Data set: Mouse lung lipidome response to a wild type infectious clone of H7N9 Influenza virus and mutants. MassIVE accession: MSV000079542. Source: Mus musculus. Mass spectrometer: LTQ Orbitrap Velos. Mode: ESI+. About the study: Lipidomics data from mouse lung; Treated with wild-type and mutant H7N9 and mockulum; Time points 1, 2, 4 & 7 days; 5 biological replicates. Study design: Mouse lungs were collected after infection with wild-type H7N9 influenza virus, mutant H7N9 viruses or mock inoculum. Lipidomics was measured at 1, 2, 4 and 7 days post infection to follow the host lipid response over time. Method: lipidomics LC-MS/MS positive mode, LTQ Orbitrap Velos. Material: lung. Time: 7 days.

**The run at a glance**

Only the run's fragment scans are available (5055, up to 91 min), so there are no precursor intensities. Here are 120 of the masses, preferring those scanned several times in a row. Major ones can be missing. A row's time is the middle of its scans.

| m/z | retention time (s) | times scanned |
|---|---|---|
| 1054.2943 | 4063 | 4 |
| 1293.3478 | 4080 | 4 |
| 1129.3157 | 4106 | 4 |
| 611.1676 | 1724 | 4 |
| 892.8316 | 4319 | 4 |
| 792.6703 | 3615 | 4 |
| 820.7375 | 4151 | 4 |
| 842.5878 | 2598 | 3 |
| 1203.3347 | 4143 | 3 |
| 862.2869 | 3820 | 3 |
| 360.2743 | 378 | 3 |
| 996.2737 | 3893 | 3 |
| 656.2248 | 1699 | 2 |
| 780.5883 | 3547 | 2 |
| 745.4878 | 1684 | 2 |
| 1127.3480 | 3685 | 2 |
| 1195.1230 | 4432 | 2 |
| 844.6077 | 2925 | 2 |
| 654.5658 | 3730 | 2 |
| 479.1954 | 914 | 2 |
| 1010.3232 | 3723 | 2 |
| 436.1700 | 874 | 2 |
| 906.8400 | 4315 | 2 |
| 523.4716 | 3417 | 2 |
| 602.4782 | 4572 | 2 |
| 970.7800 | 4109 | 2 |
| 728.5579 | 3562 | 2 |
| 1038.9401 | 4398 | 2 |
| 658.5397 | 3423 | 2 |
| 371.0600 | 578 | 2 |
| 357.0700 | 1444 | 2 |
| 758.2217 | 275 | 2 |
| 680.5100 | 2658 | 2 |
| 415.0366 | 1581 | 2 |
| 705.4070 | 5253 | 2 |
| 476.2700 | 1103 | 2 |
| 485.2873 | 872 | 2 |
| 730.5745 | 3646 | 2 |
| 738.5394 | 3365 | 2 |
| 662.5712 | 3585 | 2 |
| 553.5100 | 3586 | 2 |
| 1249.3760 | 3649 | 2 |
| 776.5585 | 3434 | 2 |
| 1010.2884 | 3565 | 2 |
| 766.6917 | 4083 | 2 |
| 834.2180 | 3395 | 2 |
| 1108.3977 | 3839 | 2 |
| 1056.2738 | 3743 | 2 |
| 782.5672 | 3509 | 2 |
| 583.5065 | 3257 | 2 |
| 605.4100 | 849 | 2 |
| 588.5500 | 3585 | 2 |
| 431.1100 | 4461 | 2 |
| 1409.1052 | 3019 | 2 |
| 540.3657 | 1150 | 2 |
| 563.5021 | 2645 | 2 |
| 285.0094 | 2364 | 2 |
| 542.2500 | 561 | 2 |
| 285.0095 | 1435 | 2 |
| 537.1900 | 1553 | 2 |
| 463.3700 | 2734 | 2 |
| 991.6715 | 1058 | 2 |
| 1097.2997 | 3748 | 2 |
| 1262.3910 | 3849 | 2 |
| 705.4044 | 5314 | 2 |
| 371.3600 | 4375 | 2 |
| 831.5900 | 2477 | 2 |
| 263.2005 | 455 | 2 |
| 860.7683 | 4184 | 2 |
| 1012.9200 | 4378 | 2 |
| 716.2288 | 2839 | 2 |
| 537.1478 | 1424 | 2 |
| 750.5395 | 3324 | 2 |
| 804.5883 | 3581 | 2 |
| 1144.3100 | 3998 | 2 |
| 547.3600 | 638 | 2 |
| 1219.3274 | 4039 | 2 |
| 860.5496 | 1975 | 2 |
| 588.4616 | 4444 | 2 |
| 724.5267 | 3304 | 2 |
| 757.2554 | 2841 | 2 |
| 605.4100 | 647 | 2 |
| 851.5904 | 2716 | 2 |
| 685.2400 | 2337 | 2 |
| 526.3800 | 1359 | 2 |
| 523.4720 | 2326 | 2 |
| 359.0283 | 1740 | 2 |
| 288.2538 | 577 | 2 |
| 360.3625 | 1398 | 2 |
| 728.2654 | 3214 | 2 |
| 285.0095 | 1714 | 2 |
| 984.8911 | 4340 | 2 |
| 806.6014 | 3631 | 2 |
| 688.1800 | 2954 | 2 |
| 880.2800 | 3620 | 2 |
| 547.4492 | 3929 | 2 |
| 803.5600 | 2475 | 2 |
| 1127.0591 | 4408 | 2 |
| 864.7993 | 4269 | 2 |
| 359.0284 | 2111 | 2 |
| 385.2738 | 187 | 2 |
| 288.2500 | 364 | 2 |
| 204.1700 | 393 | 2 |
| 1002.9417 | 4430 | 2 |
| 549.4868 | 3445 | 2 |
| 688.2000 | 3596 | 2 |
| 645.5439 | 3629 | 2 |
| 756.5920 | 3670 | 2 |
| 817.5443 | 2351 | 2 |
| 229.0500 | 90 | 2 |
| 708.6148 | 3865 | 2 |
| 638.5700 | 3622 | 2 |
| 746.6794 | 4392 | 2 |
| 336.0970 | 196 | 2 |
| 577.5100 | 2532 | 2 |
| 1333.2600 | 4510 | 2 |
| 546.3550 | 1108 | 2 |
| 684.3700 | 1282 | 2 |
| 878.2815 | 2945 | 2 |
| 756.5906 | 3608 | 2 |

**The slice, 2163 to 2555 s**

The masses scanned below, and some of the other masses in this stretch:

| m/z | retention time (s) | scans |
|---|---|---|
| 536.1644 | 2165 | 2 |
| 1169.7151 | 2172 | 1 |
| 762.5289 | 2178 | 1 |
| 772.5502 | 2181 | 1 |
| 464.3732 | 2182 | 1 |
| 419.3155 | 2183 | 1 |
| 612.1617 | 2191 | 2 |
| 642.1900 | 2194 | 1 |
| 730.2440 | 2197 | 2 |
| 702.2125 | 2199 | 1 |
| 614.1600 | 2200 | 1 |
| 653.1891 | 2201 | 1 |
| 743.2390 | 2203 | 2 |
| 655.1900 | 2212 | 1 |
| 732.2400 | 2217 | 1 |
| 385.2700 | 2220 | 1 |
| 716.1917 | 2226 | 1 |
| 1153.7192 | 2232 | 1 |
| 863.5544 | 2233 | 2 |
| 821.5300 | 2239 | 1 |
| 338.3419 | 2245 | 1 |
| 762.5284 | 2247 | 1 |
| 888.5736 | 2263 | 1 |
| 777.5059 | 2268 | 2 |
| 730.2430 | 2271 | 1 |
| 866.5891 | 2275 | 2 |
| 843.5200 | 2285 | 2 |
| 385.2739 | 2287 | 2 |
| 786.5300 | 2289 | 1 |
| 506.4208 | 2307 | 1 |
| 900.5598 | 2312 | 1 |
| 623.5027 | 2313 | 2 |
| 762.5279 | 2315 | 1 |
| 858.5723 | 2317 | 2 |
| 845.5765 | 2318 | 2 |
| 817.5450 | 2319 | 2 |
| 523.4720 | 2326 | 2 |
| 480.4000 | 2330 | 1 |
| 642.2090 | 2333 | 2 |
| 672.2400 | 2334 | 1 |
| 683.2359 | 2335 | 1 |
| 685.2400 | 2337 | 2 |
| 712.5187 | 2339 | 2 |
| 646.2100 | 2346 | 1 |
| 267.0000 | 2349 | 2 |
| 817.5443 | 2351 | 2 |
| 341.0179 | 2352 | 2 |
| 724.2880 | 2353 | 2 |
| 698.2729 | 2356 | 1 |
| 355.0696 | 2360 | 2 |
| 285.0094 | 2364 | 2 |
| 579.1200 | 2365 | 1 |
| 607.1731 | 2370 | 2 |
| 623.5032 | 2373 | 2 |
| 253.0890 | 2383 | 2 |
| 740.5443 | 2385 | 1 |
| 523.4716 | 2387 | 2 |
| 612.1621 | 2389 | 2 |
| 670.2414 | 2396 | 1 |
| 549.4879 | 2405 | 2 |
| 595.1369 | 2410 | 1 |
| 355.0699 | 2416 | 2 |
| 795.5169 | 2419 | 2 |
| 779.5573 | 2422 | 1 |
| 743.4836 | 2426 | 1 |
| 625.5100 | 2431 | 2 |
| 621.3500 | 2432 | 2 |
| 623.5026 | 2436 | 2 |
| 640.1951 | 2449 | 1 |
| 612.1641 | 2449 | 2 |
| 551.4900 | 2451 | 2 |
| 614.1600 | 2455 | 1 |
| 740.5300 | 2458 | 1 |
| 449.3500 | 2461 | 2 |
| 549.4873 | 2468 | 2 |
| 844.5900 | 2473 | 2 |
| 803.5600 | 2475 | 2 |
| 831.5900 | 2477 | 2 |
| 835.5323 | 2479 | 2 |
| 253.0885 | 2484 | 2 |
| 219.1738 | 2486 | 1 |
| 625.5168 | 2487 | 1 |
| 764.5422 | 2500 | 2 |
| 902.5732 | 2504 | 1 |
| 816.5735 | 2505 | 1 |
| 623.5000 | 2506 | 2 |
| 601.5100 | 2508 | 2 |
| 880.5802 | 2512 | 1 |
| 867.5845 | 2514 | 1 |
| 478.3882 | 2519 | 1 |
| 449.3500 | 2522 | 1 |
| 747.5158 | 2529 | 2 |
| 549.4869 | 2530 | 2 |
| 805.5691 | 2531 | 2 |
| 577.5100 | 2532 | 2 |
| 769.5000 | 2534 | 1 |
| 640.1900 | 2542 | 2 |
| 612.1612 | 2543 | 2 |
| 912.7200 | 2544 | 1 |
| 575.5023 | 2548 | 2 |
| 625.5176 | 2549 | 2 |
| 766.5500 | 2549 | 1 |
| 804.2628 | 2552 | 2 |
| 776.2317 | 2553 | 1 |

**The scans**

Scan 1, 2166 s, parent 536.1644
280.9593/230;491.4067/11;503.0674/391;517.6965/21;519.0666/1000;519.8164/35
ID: Reads as siloxane background ion. A better scan would help confirm this. Estimated probability 0.93.

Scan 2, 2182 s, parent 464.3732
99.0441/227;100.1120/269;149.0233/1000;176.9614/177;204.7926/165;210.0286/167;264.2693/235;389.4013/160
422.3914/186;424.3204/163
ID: The ion is C28H50NO4+. Estimated probability 0.93. Class: Benzene and substituted derivatives.
Peaks: 99.0441 C5H7O2+; 149.0233 C8H5O3+; 264.2693 C18H34N+

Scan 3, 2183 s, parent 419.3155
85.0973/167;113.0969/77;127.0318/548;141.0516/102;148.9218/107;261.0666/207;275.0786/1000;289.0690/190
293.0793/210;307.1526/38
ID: The ion is C26H43O4+. A better scan would help confirm this. Some main peaks are unassigned, so the spectrum may be mixed.

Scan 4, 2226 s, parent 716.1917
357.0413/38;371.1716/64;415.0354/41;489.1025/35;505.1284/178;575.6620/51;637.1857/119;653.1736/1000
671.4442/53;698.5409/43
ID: Formula candidates: C28H40NNaO17P+ 0.13.

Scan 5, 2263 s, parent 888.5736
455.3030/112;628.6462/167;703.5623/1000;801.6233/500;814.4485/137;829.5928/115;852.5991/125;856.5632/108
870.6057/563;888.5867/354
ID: Lipid: PS 44:8 (C50H82NO10P, [M+H]+).

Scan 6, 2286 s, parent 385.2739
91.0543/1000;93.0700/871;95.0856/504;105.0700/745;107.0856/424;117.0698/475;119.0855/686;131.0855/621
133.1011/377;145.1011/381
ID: The ion is C25H37O3+. Estimated probability 1.00.
Peaks: 91.0543 C7H7+; 93.0700 C7H9+; 95.0856 C7H11+; 105.0700 C8H9+; 107.0856 C8H11+; 117.0698 C9H9+; 119.0855 C9H11+; 131.0855 C10H11+; 133.1011 C10H13+; 145.1011 C11H13+

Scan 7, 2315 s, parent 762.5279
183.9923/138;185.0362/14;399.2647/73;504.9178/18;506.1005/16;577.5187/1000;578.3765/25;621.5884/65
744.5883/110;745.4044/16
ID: phosphatidylserine; PS 34:1; C40H76NO10P; [M+H]+.
Peaks: 183.9923 C7H5O4P+•; 399.2647 C22H40O4P+; 577.5187 C37H69O4+

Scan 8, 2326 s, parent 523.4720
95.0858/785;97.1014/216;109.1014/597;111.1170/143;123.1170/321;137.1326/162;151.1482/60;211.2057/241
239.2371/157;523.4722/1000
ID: Ion formula probably C33H63O4+.
Peaks: 95.0858 C7H11+; 97.1014 C7H13+; 109.1014 C8H13+; 111.1170 C8H15+; 123.1170 C9H15+; 137.1326 C10H17+; 151.1482 C11H19+; 211.2057 C14H27O+; 239.2371 C16H31O+; 523.4722 C33H63O4+ precursor

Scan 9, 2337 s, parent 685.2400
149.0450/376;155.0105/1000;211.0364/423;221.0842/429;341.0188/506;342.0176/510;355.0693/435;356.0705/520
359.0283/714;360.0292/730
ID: Unassigned.

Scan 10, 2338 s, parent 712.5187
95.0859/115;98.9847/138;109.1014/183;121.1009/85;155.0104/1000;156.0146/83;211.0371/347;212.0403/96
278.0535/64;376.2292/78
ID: Fragments with one fitting formula: 121.1009 C9H13+, 109.1014 C8H13+, 95.0859 C7H11+.

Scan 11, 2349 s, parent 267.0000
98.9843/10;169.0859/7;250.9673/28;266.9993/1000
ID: Reads as inorganic or metal-containing ion. A better scan would help confirm this. Estimated probability 0.77.

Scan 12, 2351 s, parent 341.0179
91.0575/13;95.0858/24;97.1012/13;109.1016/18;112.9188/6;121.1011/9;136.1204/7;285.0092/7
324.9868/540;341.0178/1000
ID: Formula candidates: C14H14ClN2O2S2+ 0.20.

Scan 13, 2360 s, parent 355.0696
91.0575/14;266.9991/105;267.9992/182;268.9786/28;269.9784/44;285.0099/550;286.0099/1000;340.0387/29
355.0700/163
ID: Reads as siloxane background ion. A better scan would help confirm this. Estimated probability 0.93.

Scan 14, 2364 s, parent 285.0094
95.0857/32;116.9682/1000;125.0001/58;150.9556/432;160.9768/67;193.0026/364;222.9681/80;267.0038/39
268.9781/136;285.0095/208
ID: Reads as inorganic or metal-containing ion. Estimated probability 0.80.

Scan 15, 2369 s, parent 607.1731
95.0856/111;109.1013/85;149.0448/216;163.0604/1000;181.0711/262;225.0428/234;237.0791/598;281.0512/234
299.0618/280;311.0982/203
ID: Fragments with one fitting formula: 109.1013 C8H13+, 95.0856 C7H11+.

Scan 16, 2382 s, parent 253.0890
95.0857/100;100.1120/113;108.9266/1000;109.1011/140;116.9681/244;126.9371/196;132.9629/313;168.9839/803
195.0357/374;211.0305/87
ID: Fragments with one fitting formula: 109.1011 C8H13+, 95.0857 C7H11+.

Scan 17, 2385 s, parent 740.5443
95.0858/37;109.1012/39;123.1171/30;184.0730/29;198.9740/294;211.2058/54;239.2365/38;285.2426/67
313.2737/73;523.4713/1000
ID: Formula candidates: C38H79NO10P+ 0.57; C45H74NO7+ 0.42. Top candidate: [M+H]+ of C38H78NO10P. Under C38H79NO10P+: assigned ions: 523.4713 C33H63O4+, 313.2737 C19H37O3+, 285.2426 C17H33O3+, 211.2058 C14H27O+.

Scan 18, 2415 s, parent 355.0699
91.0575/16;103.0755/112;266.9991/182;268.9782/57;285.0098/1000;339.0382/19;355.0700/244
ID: Reads as siloxane background ion. Estimated probability 0.95.

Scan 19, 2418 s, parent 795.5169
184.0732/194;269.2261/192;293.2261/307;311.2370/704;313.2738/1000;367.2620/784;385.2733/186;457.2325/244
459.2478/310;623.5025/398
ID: C44H76O10P+; most likely C44H77O11P as [M+H-H2O]+. No structure assigned. Estimated probability 0.96. Class: Glycerophospholipids.
Peaks: 269.2261 C20H29+; 293.2261 C22H29+; 311.2370 C22H31O+; 313.2738 C19H37O3+

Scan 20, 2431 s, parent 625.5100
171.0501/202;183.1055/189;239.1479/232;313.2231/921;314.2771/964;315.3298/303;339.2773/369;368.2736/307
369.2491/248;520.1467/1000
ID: Ion formula probably C41H67O4+. What was isolated is the M+2 isotope of that ion.

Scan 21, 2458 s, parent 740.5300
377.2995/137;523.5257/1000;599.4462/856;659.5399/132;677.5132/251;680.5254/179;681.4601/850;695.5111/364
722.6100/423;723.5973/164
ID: Mass differences fit CH3NO to 695.5111, C3H9N to 681.4601.

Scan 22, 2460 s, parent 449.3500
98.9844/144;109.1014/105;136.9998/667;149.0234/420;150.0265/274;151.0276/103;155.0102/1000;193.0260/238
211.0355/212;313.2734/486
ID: Fragments with one fitting formula: 109.1014 C8H13+.

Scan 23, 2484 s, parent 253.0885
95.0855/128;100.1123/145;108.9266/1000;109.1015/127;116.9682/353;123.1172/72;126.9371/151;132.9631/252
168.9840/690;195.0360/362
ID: Fragments with one fitting formula: 123.1172 C9H15+, 109.1015 C8H13+, 95.0855 C7H11+.

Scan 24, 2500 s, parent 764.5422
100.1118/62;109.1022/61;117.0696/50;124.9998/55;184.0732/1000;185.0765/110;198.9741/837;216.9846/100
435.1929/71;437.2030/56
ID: Likely the lipid PS 34:0 (C40H78NO10P, [M+H]+). Estimated probability 0.78.
Peaks: 100.1118 C6H14N+; 109.1022 C8H13+; 117.0696 C9H9+; 124.9998 C2H6O4P+; 184.0732 C5H15NO4P+

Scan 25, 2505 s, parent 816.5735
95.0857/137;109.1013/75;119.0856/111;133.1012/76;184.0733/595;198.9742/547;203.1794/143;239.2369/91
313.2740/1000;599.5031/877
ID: Fragments with one fitting formula: 133.1012 C10H13+, 119.0856 C9H11+, 109.1013 C8H13+, 95.0857 C7H11+.

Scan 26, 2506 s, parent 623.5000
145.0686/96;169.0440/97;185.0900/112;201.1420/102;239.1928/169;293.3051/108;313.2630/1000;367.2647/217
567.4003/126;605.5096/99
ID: The ion is C41H67O4+. A better scan would help confirm this. Some main peaks are unassigned, so the spectrum may be mixed.

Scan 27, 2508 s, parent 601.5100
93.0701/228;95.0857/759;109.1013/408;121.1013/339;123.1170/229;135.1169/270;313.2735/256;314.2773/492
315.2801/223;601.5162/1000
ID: Fragments with one fitting formula: 135.1169 C10H15+, 123.1170 C9H15+, 121.1013 C9H13+, 109.1013 C8H13+, 95.0857 C7H11+, 93.0701 C7H9+.

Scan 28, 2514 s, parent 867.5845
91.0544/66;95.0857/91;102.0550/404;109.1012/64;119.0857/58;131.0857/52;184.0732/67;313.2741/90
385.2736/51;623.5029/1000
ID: Likely the lipid PS 41:6 (C47H80NO10P, [M+NH4]+). Estimated probability 0.74.
Peaks: 91.0544 C7H7+; 95.0857 C7H11+; 102.0550 C4H8NO2+; 109.1012 C8H13+; 119.0857 C9H11+; 131.0857 C10H11+; 184.0732 C5H15NO4P+; 313.2741 C19H37O3+

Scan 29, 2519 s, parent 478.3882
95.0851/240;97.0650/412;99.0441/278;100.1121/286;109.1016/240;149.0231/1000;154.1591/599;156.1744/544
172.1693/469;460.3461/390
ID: Ion formula probably C29H52NO4+. A better scan would help confirm this. Estimated probability 0.86.
Peaks: 95.0851 C7H11+; 97.0650 C6H9O+; 99.0441 C5H7O2+; 100.1121 C6H14N+; 109.1016 C8H13+; 149.0231 C8H5O3+; 154.1591 C10H20N+; 156.1744 C10H22N+; 172.1693 C10H22NO+

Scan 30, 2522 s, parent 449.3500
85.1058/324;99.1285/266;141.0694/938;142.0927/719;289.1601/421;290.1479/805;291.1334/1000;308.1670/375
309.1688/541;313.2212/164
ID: Fragments with one fitting formula: 141.0694 C11H9+.

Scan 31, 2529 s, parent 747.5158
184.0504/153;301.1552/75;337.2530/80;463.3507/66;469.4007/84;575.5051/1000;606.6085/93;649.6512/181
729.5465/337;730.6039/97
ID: C40H76O10P+; most likely C40H75O10P as [M+H]+. No structure assigned. Estimated probability 0.78. Class: Glycerophospholipids.
Peaks: 301.1552 C15H26O4P+; 337.2530 C24H33O+; 575.5051 C37H67O4+

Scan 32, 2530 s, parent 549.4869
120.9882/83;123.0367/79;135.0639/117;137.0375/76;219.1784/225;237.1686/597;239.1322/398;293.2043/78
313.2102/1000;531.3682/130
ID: The ion is C35H65O4+. A better scan would help confirm this. Some main peaks are unassigned, so the spectrum may be mixed.

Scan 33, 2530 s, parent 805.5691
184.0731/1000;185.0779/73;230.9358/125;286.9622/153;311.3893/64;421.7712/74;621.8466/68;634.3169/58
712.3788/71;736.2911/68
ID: A weak lead: PS 36:2, C42H78NO10P, [M+NH4]+. Estimated probability 0.58.
Peaks: 184.0731 C5H15NO4P+

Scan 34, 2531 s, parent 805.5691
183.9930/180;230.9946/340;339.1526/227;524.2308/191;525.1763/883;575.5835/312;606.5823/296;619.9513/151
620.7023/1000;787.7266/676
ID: Ion formula probably C42H82N2O10P+. Some main peaks are unassigned, so the spectrum may be mixed.

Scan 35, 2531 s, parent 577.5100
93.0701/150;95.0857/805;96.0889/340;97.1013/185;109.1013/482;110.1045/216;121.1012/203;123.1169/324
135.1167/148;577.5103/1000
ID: Fragments with one fitting formula: 135.1167 C10H15+, 123.1169 C9H15+, 121.1012 C9H13+, 109.1013 C8H13+, 97.1013 C7H13+, 95.0857 C7H11+, 93.0701 C7H9+.

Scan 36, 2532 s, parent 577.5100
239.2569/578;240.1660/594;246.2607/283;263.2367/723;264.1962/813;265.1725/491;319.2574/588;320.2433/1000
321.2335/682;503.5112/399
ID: Mass differences fit C2H2O3 to 503.5112.

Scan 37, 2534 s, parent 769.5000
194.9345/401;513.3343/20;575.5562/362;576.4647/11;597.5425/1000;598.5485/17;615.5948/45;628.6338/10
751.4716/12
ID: Comes out with scan 31, and together they fit one molecule, C40H75O10P, as [M+H]+ there and [M+Na]+ here. The ion is then C40H75NaO10P+.
Peaks: 597.5425 C37H73O5+

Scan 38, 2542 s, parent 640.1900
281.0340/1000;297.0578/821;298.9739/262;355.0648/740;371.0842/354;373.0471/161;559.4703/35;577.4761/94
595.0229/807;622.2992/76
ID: Reads as siloxane background ion. A better scan would help confirm this. Estimated probability 0.93.

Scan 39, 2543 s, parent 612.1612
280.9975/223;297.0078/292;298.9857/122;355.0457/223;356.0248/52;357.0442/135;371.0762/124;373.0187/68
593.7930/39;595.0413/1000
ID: Reads as siloxane background ion. A better scan would help confirm this. Estimated probability 0.93.

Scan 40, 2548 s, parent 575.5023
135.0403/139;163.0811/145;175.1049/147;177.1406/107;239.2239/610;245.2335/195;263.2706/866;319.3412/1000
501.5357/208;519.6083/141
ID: The ion is C37H67O4+. A better scan would help confirm this.

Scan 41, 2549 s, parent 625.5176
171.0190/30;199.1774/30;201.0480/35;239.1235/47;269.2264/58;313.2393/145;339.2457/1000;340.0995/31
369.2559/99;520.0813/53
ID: The ion is C41H69O4+. A better scan would help confirm this. Some main peaks are unassigned, so the spectrum may be mixed.

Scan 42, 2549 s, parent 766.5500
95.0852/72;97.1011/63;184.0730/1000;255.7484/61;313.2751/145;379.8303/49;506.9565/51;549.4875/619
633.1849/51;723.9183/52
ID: Fragments with one fitting formula: 97.1011 C7H13+, 95.0852 C7H11+.

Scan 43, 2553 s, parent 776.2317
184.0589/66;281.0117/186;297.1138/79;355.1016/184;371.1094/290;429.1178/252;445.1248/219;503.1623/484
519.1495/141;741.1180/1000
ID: Reads as siloxane background ion. A better scan would help confirm this. Estimated probability 0.93.

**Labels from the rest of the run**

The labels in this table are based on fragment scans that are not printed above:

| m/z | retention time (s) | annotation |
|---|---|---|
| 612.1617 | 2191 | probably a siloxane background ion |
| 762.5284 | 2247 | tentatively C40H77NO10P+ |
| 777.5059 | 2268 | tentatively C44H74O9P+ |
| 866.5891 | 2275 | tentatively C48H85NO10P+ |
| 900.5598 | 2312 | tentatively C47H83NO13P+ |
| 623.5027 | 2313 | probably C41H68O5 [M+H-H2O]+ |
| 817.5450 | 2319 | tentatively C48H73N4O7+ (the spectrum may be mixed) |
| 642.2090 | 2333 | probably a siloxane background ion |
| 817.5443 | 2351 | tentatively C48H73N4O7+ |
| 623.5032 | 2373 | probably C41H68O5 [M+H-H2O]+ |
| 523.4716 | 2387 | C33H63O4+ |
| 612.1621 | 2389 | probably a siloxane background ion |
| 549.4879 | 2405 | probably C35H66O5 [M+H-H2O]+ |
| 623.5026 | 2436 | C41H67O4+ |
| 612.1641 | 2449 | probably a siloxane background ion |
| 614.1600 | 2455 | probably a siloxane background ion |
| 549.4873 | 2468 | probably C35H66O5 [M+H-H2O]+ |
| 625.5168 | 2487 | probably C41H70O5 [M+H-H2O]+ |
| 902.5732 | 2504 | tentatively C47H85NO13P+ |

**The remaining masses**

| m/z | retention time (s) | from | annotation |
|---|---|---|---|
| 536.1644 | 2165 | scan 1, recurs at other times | probably a siloxane background ion (perhaps background, or a peak's tail) |
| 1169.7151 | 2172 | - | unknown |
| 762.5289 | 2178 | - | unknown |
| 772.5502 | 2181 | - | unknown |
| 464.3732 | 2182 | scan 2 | C28H50NO4+ |
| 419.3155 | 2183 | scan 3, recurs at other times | probably C26H43O4+ (the spectrum may be mixed) (perhaps background, or a peak's tail) |
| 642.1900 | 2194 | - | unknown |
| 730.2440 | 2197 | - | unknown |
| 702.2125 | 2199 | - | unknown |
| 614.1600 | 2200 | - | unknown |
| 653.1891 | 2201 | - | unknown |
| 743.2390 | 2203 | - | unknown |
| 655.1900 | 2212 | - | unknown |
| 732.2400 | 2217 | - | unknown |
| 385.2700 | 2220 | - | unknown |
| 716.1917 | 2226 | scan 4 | unknown |
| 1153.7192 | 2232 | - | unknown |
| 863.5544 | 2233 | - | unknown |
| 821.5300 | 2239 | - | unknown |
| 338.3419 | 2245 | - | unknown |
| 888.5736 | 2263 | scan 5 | PS 44:8, C50H82NO10P [M+H]+ |
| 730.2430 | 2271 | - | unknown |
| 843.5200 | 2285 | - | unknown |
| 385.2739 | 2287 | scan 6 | C25H37O3+ |
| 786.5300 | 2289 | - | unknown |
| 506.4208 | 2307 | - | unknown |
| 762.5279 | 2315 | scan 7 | PS 34:1, C40H76NO10P [M+H]+ |
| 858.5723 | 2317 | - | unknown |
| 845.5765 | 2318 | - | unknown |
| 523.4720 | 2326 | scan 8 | tentatively C33H63O4+ |
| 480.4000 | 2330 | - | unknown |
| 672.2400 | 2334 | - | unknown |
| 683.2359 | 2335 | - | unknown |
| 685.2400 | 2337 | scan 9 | unknown |
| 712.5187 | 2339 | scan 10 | unknown |
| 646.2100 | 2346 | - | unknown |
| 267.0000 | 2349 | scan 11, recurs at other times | probably an inorganic or metal-containing ion (perhaps background, or a peak's tail) |
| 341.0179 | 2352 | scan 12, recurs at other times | unknown (perhaps background, or a peak's tail) |
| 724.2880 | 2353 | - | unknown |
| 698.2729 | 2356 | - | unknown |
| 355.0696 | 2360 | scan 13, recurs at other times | probably a siloxane background ion (perhaps background, or a peak's tail) |
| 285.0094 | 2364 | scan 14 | probably an inorganic or metal-containing ion |
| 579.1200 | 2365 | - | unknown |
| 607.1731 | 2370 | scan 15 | unknown |
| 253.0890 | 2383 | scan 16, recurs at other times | unknown (perhaps background, or a peak's tail) |
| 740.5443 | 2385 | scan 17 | unknown |
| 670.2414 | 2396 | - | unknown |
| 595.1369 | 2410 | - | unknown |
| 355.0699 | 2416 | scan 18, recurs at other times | probably a siloxane background ion (perhaps background, or a peak's tail) |
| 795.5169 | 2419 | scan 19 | probably C44H77O11P [M+H-H2O]+ |
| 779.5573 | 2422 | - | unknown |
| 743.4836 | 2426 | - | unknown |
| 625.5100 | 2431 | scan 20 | perhaps an isotope peak of C41H67O4+ |
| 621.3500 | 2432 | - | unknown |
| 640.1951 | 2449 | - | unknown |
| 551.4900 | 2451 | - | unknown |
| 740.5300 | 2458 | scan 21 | unknown |
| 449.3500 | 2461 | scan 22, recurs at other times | unknown (perhaps background, or a peak's tail) |
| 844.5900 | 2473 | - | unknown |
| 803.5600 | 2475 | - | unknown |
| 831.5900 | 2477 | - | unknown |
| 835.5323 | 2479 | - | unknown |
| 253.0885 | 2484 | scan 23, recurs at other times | unknown (perhaps background, or a peak's tail) |
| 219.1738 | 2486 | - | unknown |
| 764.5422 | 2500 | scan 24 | likely PS 34:0, C40H78NO10P [M+H]+ |
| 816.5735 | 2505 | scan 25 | unknown |
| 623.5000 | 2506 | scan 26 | probably C41H67O4+ (the spectrum may be mixed) |
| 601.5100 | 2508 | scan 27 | unknown |
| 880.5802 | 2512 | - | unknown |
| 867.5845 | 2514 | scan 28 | likely PS 41:6, C47H80NO10P [M+NH4]+ |
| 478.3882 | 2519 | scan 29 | tentatively C29H52NO4+ |
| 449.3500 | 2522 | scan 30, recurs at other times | unknown (perhaps background, or a peak's tail) |
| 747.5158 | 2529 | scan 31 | probably C40H75O10P [M+H]+ |
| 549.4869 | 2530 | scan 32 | probably C35H65O4+ (the spectrum may be mixed) |
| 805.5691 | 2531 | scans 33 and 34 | tentatively PS 36:2, C42H78NO10P [M+NH4]+ |
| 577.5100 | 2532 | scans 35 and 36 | unknown |
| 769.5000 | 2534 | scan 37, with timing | probably [M+Na]+ of the molecule that gives 747.5158 (C40H75O10P) |
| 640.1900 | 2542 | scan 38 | probably a siloxane background ion |
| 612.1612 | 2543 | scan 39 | probably a siloxane background ion |
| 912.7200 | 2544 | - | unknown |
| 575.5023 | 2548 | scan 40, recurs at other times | probably C37H67O4+ (perhaps background, or a peak's tail) |
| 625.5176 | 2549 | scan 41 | probably C41H69O4+ (the spectrum may be mixed) |
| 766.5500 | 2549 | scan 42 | unknown |
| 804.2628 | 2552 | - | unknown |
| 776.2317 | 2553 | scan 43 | probably a siloxane background ion |

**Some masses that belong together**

- At 2529 s, 2 masses probably come from one molecule, C40H75O10P: 747.5158 [M+H]+ and 769.5000 [M+Na]+.